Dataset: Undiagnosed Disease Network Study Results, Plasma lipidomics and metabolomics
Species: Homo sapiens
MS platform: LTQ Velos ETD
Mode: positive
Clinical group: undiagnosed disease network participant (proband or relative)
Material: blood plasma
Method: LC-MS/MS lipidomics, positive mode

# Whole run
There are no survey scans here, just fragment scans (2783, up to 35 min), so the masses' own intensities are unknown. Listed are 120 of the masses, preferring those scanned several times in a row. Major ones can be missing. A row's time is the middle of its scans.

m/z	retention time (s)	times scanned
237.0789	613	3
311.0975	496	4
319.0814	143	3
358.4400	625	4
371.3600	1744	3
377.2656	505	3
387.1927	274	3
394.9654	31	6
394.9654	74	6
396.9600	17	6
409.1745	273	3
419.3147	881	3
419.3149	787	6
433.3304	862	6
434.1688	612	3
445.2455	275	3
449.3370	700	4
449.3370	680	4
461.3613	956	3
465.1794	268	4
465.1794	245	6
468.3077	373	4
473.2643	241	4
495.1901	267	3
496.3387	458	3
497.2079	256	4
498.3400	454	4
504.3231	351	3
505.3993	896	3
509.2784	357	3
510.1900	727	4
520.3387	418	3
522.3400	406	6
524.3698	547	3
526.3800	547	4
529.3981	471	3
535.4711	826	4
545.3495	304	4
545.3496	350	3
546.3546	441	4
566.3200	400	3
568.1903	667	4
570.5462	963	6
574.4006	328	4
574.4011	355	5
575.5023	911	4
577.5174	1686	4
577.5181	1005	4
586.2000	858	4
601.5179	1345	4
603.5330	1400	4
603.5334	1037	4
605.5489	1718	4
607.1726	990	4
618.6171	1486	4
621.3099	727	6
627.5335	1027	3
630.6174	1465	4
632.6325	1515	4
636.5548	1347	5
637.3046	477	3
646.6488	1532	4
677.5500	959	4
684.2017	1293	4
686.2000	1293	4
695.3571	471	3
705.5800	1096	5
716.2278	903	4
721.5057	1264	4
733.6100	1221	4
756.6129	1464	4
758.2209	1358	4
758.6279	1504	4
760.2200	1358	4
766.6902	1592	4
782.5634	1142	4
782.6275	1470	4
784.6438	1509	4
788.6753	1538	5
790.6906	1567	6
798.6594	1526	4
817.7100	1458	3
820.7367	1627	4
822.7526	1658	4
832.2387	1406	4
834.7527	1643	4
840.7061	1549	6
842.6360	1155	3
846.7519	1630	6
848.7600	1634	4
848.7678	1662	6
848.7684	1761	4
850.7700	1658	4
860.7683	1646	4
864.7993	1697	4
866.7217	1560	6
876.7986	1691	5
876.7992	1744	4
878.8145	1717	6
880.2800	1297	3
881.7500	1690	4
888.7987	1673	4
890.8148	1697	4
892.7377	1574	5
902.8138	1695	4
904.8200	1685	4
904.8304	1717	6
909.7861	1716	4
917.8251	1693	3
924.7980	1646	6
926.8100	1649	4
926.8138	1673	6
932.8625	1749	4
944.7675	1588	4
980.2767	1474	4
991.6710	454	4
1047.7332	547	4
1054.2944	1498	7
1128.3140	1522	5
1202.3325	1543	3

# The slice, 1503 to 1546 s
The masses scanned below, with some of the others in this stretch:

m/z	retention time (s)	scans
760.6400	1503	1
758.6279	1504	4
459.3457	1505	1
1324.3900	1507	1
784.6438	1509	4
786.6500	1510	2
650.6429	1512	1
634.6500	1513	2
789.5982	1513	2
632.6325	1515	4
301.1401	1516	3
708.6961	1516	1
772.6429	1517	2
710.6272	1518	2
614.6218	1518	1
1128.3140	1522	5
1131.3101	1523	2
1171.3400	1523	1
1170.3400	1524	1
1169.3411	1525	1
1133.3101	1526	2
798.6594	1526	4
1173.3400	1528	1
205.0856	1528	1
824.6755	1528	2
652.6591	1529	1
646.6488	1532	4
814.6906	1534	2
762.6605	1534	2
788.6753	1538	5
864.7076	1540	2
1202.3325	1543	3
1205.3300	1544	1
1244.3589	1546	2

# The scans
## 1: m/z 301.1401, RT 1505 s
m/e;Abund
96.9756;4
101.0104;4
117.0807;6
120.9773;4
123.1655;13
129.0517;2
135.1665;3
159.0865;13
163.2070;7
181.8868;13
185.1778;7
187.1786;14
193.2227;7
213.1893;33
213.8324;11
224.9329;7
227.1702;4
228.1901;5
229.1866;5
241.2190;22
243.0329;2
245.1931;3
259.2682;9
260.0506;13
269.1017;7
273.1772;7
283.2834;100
The ion is C16H22NaO4+. Another ion of the same compound would help confirm this. Much of the strong signal is not assigned to this ion.

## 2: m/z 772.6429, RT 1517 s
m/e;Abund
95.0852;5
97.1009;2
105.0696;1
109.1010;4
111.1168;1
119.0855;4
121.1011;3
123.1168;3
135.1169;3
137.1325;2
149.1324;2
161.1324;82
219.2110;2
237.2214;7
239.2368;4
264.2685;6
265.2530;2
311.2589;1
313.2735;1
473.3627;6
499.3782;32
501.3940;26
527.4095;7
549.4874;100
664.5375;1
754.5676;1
Ion formula probably C48H86NO6+.
Assigned peaks: 549.4874: C35H65O4+ | 527.4095: C34H55O4+ | 501.3940: C32H53O4+ | 499.3782: C32H51O4+ | 473.3627: C30H49O4+ | 264.2685: C18H34N+ | 239.2368: C16H31O+ | 237.2214: C16H29O+ | 161.1324: C12H17+ | 95.0852: C7H11+

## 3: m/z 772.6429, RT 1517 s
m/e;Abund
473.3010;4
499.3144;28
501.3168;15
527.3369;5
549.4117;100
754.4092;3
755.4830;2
Ion formula probably C48H86NO6+. A better scan would help confirm this.

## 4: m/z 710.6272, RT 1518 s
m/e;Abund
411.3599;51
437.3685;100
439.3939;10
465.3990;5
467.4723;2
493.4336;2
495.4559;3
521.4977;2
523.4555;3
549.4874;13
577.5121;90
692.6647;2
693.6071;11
The ion is C43H84NO6+.

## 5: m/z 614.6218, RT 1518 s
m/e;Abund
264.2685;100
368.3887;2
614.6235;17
Likely the lipid Cer 42:1;O2 (C42H83NO3, [M+H-2H2O]+). Confidence 0.88.
Assigned peaks: 614.6235: C42H80NO+ (precursor) | 264.2685: C18H34N+

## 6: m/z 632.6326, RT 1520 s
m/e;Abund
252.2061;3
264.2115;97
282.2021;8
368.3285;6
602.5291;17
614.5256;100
The ion is C42H82NO2+. A better scan would help confirm this. Much of the strong signal is not assigned to this ion.

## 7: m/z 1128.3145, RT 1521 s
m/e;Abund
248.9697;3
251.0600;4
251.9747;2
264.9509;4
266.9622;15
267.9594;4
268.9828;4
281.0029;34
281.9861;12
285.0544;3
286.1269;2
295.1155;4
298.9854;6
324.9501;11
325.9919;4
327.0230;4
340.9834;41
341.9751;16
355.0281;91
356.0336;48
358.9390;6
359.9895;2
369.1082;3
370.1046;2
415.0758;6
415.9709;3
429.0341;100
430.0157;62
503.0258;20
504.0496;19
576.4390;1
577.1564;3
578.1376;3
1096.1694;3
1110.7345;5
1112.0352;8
Reads as siloxane background ion. A better scan would help confirm this. Confidence 0.93.

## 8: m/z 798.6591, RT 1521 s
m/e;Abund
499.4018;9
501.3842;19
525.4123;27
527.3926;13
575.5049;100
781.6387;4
Ion formula probably C50H88NO6+. Confidence 0.67.
Assigned peaks: 575.5049: C37H67O4+

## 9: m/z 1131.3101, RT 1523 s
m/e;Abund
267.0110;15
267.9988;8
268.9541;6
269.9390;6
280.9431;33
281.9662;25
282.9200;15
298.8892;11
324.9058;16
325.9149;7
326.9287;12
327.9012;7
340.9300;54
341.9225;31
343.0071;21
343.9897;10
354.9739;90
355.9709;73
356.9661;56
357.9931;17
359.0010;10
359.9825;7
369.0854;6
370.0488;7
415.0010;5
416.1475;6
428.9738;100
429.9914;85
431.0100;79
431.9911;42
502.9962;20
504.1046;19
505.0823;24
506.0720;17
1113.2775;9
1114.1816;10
Reads as siloxane background ion. A better scan would help confirm this. Confidence 0.93.

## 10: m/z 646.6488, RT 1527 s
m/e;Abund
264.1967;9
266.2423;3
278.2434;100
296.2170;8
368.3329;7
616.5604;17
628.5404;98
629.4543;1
The ion is C43H84NO2+. A better scan would help confirm this. Much of the strong signal is not assigned to this ion.

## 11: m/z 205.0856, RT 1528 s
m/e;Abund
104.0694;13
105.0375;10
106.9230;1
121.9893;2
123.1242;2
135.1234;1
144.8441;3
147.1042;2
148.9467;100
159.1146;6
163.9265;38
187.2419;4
Ion formula probably C12H13O3+. A better scan would help confirm this. Much of the strong signal is not assigned to this ion.

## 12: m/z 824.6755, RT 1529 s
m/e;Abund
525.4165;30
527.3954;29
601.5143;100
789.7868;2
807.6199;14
The ion is C52H90NO6+. A better scan would help confirm this.

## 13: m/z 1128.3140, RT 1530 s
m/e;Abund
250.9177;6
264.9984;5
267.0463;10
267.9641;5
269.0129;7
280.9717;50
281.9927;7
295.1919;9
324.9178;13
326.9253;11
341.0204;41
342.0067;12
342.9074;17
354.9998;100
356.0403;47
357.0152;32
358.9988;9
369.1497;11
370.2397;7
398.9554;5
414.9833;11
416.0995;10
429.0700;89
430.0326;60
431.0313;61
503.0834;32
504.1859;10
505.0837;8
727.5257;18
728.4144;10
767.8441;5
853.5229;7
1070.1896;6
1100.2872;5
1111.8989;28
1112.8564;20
Reads as siloxane background ion. A better scan would help confirm this. Confidence 0.93.

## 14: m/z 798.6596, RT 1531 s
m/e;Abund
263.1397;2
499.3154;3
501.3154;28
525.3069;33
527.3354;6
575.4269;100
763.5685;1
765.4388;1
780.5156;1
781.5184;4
The ion is C50H88NO6+. A better scan would help confirm this.

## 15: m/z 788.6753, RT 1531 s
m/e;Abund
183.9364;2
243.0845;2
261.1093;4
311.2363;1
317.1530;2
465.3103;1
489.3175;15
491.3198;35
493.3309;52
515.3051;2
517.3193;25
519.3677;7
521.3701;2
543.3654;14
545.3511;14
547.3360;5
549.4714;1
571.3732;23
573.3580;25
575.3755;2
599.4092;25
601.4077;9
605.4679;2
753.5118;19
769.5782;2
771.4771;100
Ion formula probably C49H90NO6+. Much of the strong signal is not assigned to this ion.

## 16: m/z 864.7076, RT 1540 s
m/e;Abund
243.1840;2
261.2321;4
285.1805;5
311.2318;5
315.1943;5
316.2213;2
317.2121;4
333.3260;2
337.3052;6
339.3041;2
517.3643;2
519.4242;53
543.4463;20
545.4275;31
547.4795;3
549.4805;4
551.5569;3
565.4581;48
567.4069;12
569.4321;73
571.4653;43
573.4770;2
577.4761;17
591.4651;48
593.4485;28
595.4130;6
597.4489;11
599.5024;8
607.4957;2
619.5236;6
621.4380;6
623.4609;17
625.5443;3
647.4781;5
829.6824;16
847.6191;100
Ion formula probably C55H94NO6+.

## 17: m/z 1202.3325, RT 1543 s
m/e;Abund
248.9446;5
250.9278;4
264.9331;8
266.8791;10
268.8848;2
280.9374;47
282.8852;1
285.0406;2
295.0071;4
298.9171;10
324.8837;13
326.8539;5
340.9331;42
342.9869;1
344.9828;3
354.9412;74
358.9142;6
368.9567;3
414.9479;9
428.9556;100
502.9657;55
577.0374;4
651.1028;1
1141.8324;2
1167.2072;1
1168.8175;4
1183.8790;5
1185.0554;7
Reads as siloxane background ion. A better scan would help confirm this. Confidence 0.93.

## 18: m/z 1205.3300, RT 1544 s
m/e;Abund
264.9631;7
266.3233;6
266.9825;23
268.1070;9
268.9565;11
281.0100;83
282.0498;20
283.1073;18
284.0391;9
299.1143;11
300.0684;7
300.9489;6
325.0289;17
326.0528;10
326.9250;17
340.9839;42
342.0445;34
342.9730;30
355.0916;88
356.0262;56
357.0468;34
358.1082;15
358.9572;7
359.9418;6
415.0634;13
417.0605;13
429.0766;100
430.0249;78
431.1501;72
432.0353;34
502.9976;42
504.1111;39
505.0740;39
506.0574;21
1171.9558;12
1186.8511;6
Reads as siloxane background ion. A better scan would help confirm this. Confidence 0.93.

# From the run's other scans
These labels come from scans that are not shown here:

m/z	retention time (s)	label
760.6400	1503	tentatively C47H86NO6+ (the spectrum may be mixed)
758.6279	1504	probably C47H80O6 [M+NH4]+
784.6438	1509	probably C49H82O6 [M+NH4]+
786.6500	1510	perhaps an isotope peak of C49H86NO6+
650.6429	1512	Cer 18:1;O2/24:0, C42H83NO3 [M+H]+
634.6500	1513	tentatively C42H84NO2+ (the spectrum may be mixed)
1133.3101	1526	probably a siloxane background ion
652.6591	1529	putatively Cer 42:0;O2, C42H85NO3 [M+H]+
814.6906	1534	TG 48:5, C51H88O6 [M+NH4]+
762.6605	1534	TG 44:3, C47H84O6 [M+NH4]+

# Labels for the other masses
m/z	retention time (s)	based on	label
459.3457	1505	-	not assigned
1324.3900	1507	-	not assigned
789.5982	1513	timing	probably [M+Na]+ of the molecule that gives 784.6438 (C49H82O6)
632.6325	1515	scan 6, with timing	probably [M+H-H2O]+ of the molecule that gives 650.6429 (Cer 18:1;O2/24:0)
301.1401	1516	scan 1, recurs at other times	probably C16H22NaO4+ (the spectrum may be mixed) (perhaps background, or a peak's tail)
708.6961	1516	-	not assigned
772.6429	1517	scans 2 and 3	tentatively C48H86NO6+
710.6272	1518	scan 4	probably C43H84NO6+
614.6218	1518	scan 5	likely Cer 42:1;O2, C42H83NO3 [M+H-2H2O]+
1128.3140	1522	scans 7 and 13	probably a siloxane background ion
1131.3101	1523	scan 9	probably a siloxane background ion
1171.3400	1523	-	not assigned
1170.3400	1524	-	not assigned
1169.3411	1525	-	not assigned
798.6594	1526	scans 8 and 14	tentatively C50H88NO6+
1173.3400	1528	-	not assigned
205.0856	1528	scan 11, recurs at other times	tentatively C12H13O3+ (the spectrum may be mixed) (perhaps background, or a peak's tail)
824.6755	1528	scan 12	probably C52H90NO6+
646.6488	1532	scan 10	probably C43H84NO2+ (the spectrum may be mixed)
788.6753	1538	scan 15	tentatively C49H90NO6+ (the spectrum may be mixed)
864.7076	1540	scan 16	tentatively C55H94NO6+
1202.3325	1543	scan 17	probably a siloxane background ion
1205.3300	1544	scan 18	probably a siloxane background ion
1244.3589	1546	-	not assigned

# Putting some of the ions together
- At 1509 s, 2 masses probably come from one molecule, C49H82O6: 784.6438 [M+NH4]+ and 789.5982 [M+Na]+.
- At 1512 s, 2 masses probably come from one molecule, Cer 18:1;O2/24:0 (C42H83NO3): 650.6429 [M+H]+ and 632.6325 [M+H-H2O]+.